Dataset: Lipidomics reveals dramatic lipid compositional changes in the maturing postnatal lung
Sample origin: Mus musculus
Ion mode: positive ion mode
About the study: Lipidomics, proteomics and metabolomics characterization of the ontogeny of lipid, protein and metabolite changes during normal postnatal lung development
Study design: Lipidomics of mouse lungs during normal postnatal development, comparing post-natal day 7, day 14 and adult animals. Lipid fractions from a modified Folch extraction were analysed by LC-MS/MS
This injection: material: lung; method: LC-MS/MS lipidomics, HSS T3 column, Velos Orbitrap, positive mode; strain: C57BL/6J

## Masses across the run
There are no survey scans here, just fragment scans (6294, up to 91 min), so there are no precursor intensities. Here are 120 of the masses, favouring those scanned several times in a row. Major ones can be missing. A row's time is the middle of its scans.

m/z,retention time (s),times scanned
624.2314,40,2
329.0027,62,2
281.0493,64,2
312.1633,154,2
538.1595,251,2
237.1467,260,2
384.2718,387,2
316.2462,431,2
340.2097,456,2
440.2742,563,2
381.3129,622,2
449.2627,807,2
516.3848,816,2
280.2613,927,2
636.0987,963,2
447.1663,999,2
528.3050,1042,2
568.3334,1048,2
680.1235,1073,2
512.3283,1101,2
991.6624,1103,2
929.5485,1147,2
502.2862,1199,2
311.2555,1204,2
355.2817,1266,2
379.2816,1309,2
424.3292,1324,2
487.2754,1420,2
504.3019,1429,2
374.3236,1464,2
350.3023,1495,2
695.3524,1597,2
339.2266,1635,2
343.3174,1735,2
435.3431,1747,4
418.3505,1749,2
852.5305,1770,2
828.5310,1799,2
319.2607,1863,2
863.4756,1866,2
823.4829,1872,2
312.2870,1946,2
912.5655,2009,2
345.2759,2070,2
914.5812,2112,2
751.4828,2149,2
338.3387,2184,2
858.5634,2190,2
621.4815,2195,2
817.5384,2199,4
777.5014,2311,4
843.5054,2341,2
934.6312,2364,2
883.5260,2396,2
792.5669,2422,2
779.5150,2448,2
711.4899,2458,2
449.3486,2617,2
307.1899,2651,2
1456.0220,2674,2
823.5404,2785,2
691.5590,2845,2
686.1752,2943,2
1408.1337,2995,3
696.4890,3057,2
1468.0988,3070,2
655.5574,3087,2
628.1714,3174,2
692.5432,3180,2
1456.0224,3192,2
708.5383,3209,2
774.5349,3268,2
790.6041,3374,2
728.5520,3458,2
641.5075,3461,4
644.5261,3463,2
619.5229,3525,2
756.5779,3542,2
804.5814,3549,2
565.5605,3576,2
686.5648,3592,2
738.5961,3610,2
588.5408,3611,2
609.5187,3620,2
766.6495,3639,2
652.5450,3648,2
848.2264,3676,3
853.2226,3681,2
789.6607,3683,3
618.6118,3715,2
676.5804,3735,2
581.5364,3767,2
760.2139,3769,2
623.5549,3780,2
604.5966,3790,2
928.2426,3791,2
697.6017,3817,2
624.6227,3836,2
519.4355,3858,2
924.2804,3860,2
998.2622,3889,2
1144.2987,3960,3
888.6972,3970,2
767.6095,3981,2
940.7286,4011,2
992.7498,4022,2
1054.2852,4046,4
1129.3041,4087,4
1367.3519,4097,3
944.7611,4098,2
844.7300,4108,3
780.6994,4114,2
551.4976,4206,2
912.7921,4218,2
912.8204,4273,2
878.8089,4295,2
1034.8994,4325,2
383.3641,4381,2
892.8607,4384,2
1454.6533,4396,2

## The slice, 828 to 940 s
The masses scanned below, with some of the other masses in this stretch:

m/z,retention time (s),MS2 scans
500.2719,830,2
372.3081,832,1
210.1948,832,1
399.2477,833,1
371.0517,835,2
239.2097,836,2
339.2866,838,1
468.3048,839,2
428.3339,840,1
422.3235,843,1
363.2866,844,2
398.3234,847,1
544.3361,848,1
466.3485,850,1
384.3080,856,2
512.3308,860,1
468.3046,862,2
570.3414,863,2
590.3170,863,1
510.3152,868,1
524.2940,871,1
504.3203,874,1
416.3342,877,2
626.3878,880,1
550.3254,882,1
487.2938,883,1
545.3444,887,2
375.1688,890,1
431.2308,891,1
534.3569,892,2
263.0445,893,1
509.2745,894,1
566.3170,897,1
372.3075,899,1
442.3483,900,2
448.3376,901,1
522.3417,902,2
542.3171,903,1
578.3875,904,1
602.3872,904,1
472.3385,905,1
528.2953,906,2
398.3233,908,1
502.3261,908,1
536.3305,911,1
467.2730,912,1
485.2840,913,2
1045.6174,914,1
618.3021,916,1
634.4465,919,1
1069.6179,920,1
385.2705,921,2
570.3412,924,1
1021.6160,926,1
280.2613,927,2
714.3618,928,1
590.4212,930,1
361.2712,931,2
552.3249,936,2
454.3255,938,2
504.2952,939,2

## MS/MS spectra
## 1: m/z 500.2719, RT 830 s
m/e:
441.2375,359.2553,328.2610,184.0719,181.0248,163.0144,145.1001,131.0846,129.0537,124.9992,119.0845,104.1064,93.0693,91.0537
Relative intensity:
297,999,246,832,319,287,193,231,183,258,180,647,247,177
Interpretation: The ion is C25H43NO7P+. Class: Glycerophospholipids.
Fragment ions:
- 91.0537 C7H7+
- 93.0693 C7H9+
- 104.1064 C5H14NO+
- 119.0845 C9H11+
- 124.9992 C2H6O4P+
- 129.0537 C6H9O3+
- 131.0846 C10H11+
- 145.1001 C11H13+
- 163.0144 C5H8O4P+
- 181.0248 C5H10O5P+
- 184.0719 C5H15NO4P+
- 328.2610 C22H34NO+ loss of C3H9O6P
- 359.2553 C23H35O3+ loss of C2H8NO4P
- 441.2375 C23H38O6P+ loss of C2H5NO

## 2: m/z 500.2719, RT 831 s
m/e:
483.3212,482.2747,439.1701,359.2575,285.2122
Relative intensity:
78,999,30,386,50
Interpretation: Lipid: LPE 20:5 (C25H42NO7P, [M+H]+). Double-bond position and branching are not determined.

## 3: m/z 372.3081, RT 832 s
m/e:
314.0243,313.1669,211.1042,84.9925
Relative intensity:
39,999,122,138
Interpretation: Ion formula probably C21H42NO4+. This scan alone may not settle the call. Some main peaks are unassigned, so the spectrum may be mixed.

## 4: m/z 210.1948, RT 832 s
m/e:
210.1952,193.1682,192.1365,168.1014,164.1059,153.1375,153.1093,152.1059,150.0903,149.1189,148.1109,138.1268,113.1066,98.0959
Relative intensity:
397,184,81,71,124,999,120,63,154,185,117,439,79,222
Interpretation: Likely formula C12H23N3 ([M+H]+, ion C12H24N3+).
Fragment ions:
- 98.0959 C6H12N+ loss of C6H12N2
- 113.1066 C6H13N2+ loss of C6H11N
- 138.1268 C9H16N+ loss of C3H8N2
- 149.1189 C10H15N+•
- 153.1375 C9H17N2+ loss of C3H7N
- 193.1682 C12H21N2+ loss of NH3
- 210.1952 C12H24N3+ (precursor)

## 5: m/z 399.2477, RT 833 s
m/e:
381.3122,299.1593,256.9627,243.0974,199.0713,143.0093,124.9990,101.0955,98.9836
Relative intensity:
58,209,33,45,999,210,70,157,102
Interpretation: Level 3: C18H39O7P | [M+H]+ | Tri(butoxyethyl)phosphate or isomer | O(CCCC)CCOP(=O)(OCCOCCCC)OCCOCCCC. Class: Organic acids and derivatives / Organic phosphoric acids and derivatives.
Fragment ions:
- 98.9836 H4O4P+
- 101.0955 C6H13O+
- 124.9990 C2H6O4P+
- 143.0093 C2H8O5P+
- 199.0713 C6H16O5P+
- 243.0974 C8H20O6P+ loss of C10H20O
- 299.1593 C12H28O6P+ loss of C6H12O

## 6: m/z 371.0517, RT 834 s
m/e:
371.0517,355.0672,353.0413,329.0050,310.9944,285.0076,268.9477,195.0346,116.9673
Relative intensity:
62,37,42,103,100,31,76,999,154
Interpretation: Reads as metal adduct ion. This scan alone may not settle the call.

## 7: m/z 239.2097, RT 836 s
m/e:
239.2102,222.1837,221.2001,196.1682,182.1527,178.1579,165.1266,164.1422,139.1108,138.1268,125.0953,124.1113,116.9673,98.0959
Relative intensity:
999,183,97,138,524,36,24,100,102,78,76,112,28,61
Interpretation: Likely formula C14H26N2O ([M+H]+, ion C14H27N2O+).
Fragment ions:
- 98.0959 C6H12N+ loss of C8H15NO
- 124.1113 C8H14N+ loss of C6H13NO
- 125.0953 C8H13O+ loss of C6H14N2
- 138.1268 C9H16N+ loss of C5H11NO
- 139.1108 C9H15O+ loss of C5H12N2
- 164.1422 C11H18N+ loss of C3H9NO
- 165.1266 C11H17O+ loss of C3H10N2
- 178.1579 C12H20N+ loss of C2H7NO
- 182.1527 C11H20NO+ loss of C3H7N
- 196.1682 C12H22NO+ loss of C2H5N
- 221.2001 C14H25N2+ loss of H2O
- 222.1837 C14H24NO+ loss of NH3
- 239.2102 C14H27N2O+ (precursor)

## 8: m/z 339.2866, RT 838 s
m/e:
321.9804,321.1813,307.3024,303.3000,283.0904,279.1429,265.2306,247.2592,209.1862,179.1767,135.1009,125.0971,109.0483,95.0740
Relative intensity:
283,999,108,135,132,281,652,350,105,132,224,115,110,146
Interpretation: The ion is C21H39O3+. This scan alone may not settle the call. Some main peaks are unassigned, so the spectrum may be mixed.

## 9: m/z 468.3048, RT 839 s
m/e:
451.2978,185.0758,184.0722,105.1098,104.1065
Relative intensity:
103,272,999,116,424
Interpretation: lysophosphatidylcholine; LPC 14:0; C22H46NO7P; [M+H]+.
Fragment ions:
- 104.1065 C5H14NO+
- 184.0722 C5H15NO4P+

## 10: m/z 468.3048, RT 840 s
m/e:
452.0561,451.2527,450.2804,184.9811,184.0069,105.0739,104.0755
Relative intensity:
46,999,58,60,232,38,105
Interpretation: Ion formula probably C22H47NO7P+. Some main peaks are unassigned, so the spectrum may be mixed.

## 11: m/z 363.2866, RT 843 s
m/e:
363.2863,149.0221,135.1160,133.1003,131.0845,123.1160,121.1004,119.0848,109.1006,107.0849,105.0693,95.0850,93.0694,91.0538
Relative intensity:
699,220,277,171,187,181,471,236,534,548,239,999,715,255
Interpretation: [M+H-H2O]+ of MG 20:3, C23H40O4.
Fragment ions:
- 91.0538 C7H7+
- 93.0694 C7H9+
- 95.0850 C7H11+
- 105.0693 C8H9+
- 107.0849 C8H11+
- 109.1006 C8H13+
- 119.0848 C9H11+
- 121.1004 C9H13+
- 123.1160 C9H15+
- 131.0845 C10H11+
- 133.1003 C10H13+
- 135.1160 C10H15+
- 363.2863 C23H39O3+ (precursor)

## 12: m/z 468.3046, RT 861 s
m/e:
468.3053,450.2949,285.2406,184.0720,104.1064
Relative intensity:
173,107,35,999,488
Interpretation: Lipid: LPC 14:0 (C22H46NO7P, [M+H]+). Branching and the place of the chain on the backbone are not determined.
Fragment ions:
- 104.1064 C5H14NO+
- 184.0720 C5H15NO4P+
- 450.2949 C22H45NO6P+ loss of H2O
- 468.3053 C22H47NO7P+ (precursor)

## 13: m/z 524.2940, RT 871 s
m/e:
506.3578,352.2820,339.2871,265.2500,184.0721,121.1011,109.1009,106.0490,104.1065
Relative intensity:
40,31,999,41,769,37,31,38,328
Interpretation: [M+H]+ of LPS 18:1, C24H46NO9P.
Fragment ions:
- 104.1065 C5H14NO+
- 184.0721 C5H15NO4P+
- 265.2500 C18H33O+
- 339.2871 C21H39O3+ loss of C3H8NO6P

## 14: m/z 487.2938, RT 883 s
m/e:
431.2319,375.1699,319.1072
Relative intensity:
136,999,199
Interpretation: Likely formula C29H43O4P ([M+H]+, ion C29H44O4P+). Class: Organic phosphoric acids and derivatives.
Chance of each structure for C29H43O4P [M+H]+:
- 33% CC(C)(C)c1cc2c(c(C(C)(C)C)c1)OP(=O)(O)Oc1c(cc(C(C)(C)C)cc1C(C)(C)C)C2
- 4% CC(C)(C)c1ccc2c(C(C)(C)C)c1Cc1c(C(C)(C)C)ccc(c1C(C)(C)C)OP(=O)(O)O2
- 4% COP1(=O)Oc2c(cc(C(C)(C)C)cc2C(C)(C)C)-c2cc(C(C)(C)C)cc(C(C)(C)C)c2O1
- 4% CC(C)(C)c1cc2c(c(C(C)(C)C)c1)Cc1c(cc(C(C)(C)C)cc1C(C)(C)C)OP(=O)(O)O2
- 55% something else
Fragment ions:
- 319.1072 C17H20O4P+ loss of C12H24
- 375.1699 C21H28O4P+ loss of C8H16
- 431.2319 C25H36O4P+ loss of C4H8

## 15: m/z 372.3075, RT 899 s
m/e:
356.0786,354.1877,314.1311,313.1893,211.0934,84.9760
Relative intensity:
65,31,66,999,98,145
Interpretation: Ion formula probably C21H42NO4+. This scan alone may not settle the call. Some main peaks are unassigned, so the spectrum may be mixed.

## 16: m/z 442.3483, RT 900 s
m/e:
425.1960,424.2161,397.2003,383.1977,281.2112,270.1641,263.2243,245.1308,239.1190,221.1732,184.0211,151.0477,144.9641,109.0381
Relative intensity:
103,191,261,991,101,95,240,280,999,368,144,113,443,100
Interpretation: Ion formula probably C25H48NO5+. This scan alone may not settle the call.

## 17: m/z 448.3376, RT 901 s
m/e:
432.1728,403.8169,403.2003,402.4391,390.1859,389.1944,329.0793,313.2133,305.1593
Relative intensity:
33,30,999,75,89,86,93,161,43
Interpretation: Ion formula probably C27H46NO4+. Some main peaks are unassigned, so the spectrum may be mixed.

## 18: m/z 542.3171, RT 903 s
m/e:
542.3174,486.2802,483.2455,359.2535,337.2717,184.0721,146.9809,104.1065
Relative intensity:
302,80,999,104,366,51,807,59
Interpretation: Likely formula C26H50NO7P ([M+Na]+, ion C26H50NNaO7P+). Class: Glycerophospholipids.
Fragment ions:
- 104.1065 C5H14NO+
- 146.9809 C2H5NaO4P+
- 337.2717 C21H37O3+
- 359.2535 C21H36NaO3+ loss of C5H14NO4P
- 483.2455 C23H41NaO7P+ loss of C3H9N
- 542.3174 C26H50NNaO7P+ (precursor)

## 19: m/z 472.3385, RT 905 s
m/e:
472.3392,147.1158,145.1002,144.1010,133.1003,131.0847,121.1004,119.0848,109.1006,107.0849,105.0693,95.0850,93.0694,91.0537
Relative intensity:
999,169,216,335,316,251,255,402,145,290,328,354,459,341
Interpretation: The ion is C29H46NO4+.
Fragment ions:
- 91.0537 C7H7+
- 93.0694 C7H9+
- 95.0850 C7H11+
- 105.0693 C8H9+
- 107.0849 C8H11+
- 109.1006 C8H13+
- 119.0848 C9H11+
- 121.1004 C9H13+
- 131.0847 C10H11+
- 133.1003 C10H13+
- 144.1010 C7H14NO2+
- 145.1002 C11H13+
- 147.1158 C11H15+
- 472.3392 C29H46NO4+ (precursor)

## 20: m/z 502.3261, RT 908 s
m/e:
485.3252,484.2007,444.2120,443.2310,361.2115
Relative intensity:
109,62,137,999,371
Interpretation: Ion formula probably C26H49NO6P+. This scan alone may not settle the call.

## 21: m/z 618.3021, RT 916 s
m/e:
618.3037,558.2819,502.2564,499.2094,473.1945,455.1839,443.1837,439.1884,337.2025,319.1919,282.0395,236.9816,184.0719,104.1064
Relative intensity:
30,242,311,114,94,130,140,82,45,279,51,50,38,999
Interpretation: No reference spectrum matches. No confident formula. Neutral losses: C2H4O2 to 558.2819. Low-mass fragments fit 104.1064 C5H14NO+.

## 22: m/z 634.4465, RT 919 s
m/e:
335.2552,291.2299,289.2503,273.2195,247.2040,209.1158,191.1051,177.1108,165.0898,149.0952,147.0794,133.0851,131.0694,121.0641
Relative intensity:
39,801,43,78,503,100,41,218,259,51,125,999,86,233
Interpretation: Tentatively Nonoxynol-9, CCCCCCCCCc1ccc(OCCOCCOCCOCCOCCOCCOCCOCCOCCO)cc1 (C33H60O10, [M+NH4]+). Class: Phenol ethers.
Chance of each structure for C33H60O10 [M+NH4]+:
- 52% Nonoxynol-9, CCCCCCCCCc1ccc(OCCOCCOCCOCCOCCOCCOCCOCCOCCO)cc1
- 7% CCC(C)CCC(CC)c1ccc(OCCOCCOCCOCCOCCOCCOCCOCCOCCO)cc1
- 6% CCC(C)CC(C)(CC)c1ccc(OCCOCCOCCOCCOCCOCCOCCOCCOCCO)cc1
- 5% CCCCCCC(C)(C)c1ccc(OCCOCCOCCOCCOCCOCCOCCOCCOCCO)cc1
- 30% something else
Fragment ions:
- 121.0641 C8H9O+
- 131.0694 C6H11O3+
- 133.0851 C6H13O3+
- 147.0794 C10H11O+
- 149.0952 C10H13O+
- 165.0898 C10H13O2+
- 177.1108 C8H17O4+
- 191.1051 C12H15O2+
- 209.1158 C12H17O3+
- 247.2040 C17H27O+
- 273.2195 C19H29O+
- 289.2503 C20H33O+
- 291.2299 C19H31O2+

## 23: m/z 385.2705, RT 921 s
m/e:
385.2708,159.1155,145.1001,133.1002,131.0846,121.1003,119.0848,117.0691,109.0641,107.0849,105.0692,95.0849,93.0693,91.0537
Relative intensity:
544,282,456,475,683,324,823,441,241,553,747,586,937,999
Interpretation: The ion is C25H37O3+.
Fragment ions:
- 91.0537 C7H7+
- 93.0693 C7H9+
- 95.0849 C7H11+
- 105.0692 C8H9+
- 107.0849 C8H11+
- 109.0641 C7H9O+
- 117.0691 C9H9+
- 119.0848 C9H11+
- 121.1003 C9H13+
- 131.0846 C10H11+
- 133.1002 C10H13+
- 145.1001 C11H13+
- 159.1155 C12H15+
- 385.2708 C25H37O3+ (precursor)

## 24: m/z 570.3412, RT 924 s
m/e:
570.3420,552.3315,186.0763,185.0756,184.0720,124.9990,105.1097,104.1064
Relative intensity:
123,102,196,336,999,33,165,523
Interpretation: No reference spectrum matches. No confident formula. Neutral losses: H2O to 552.3315. Low-mass fragments fit 104.1064 C5H14NO+.

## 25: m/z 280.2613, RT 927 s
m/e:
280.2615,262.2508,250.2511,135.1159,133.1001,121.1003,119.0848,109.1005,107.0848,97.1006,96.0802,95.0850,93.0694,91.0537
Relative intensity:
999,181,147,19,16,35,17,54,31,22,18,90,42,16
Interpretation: Tentatively the lipid SPB 18:2;O2 (C18H35NO2, [M+H-H2O]+).
Fragment ions:
- 91.0537 C7H7+
- 93.0694 C7H9+ loss of C11H25NO
- 95.0850 C7H11+ loss of C11H23NO
- 96.0802 C6H10N+ loss of C12H24O
- 97.1006 C7H13+ loss of C11H21NO
- 107.0848 C8H11+ loss of C10H23NO
- 109.1005 C8H13+ loss of C10H21NO
- 119.0848 C9H11+
- 121.1003 C9H13+ loss of C9H21NO
- 133.1001 C10H13+
- 135.1159 C10H15+ loss of C8H19NO
- 250.2511 C17H32N+ loss of CH2O
- 262.2508 C18H32N+ loss of H2O
- 280.2615 C18H34NO+ (precursor)

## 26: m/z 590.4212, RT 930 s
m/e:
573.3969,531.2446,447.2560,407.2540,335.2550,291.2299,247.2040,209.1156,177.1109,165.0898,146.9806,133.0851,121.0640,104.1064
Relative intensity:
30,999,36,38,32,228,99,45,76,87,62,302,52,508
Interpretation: The ion is C31H60NO9+. Class: Phenol ethers.
Fragment ions:
- 121.0640 C8H9O+
- 165.0898 C10H13O2+
- 209.1156 C12H17O3+
- 247.2040 C17H27O+
- 291.2299 C19H31O2+

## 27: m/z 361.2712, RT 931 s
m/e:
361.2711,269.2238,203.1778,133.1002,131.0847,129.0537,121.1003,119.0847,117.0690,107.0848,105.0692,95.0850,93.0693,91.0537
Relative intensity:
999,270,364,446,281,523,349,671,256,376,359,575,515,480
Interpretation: The ion is C23H37O3+.
Fragment ions:
- 91.0537 C7H7+
- 93.0693 C7H9+
- 95.0850 C7H11+
- 105.0692 C8H9+
- 107.0848 C8H11+
- 117.0690 C9H9+
- 119.0847 C9H11+
- 121.1003 C9H13+
- 129.0537 C6H9O3+
- 131.0847 C10H11+
- 133.1002 C10H13+
- 203.1778 C15H23+ loss of C8H14O3
- 269.2238 C20H29+ loss of C3H8O3
- 361.2711 C23H37O3+ (precursor)

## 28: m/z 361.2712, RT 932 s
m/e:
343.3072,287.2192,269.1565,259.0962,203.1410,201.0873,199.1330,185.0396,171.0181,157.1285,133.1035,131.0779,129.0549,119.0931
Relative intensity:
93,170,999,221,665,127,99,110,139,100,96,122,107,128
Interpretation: Ion formula probably C23H37O3+. Some main peaks are unassigned, so the spectrum may be mixed.

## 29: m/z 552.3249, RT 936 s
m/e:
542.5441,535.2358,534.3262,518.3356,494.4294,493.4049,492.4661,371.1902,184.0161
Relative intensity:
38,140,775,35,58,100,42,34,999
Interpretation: The ion is C26H51NO9P+. This scan alone may not settle the call.

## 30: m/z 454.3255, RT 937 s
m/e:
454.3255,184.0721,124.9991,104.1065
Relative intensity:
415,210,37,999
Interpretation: Probably LPC O-14:0, C22H48NO6P, as [M+H]+.
Fragment ions:
- 104.1065 C5H14NO+
- 184.0721 C5H15NO4P+
- 454.3255 C22H49NO6P+ (precursor)

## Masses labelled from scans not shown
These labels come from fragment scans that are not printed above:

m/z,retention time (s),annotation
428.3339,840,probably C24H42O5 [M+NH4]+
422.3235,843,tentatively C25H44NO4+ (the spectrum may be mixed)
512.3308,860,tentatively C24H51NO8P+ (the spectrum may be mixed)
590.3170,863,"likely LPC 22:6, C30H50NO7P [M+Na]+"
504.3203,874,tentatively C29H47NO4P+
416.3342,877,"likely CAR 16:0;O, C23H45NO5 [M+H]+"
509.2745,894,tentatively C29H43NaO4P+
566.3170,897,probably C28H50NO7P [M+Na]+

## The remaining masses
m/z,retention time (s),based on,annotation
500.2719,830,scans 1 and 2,"LPE 20:5, C25H42NO7P [M+H]+"
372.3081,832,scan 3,tentatively C21H42NO4+ (the spectrum may be mixed)
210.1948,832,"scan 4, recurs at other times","probably C12H23N3 [M+H]+ (perhaps background, or a peak's tail)"
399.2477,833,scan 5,"tentatively Tri(butoxyethyl)phosphate or an isomer, C18H39O7P [M+H]+, usually a lab contaminant"
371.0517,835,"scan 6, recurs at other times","probably a metal adduct ion (perhaps background, or a peak's tail)"
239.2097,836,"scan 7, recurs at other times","probably C14H26N2O [M+H]+ (perhaps background, or a peak's tail)"
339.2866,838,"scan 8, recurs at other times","probably C21H39O3+ (the spectrum may be mixed) (perhaps background, or a peak's tail)"
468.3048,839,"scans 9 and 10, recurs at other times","LPC 14:0, C22H46NO7P [M+H]+ (perhaps background, or a peak's tail)"
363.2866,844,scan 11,"MG 20:3, C23H40O4 [M+H-H2O]+"
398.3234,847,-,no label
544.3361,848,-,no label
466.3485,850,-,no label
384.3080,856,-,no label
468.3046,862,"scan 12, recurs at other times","LPC 14:0, C22H46NO7P [M+H]+ (perhaps background, or a peak's tail)"
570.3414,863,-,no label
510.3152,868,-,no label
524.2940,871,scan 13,"LPS 18:1, C24H46NO9P [M+H]+"
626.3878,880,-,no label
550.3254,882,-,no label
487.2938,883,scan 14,probably C29H43O4P [M+H]+
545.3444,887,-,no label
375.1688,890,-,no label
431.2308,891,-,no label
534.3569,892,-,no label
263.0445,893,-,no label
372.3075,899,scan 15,tentatively C21H42NO4+ (the spectrum may be mixed)
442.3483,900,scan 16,tentatively C25H48NO5+
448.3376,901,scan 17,tentatively C27H46NO4+ (the spectrum may be mixed)
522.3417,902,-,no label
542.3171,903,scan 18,probably C26H50NO7P [M+Na]+
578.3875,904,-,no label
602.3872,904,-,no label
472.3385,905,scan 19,C29H46NO4+
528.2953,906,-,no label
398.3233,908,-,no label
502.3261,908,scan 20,tentatively C26H49NO6P+
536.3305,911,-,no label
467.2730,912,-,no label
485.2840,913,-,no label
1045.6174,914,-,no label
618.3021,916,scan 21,no label
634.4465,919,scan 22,"tentatively Nonoxynol-9, C33H60O10 [M+NH4]+, usually a lab contaminant"
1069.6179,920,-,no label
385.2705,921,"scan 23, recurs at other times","C25H37O3+ (perhaps background, or a peak's tail)"
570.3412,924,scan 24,no label
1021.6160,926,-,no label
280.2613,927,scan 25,"tentatively SPB 18:2;O2, C18H35NO2 [M+H-H2O]+"
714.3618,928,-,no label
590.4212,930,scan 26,C31H60NO9+
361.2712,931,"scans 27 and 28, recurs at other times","C23H37O3+ (perhaps background, or a peak's tail)"
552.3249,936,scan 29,probably C26H51NO9P+
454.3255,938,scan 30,"likely LPC O-14:0, C22H48NO6P [M+H]+"
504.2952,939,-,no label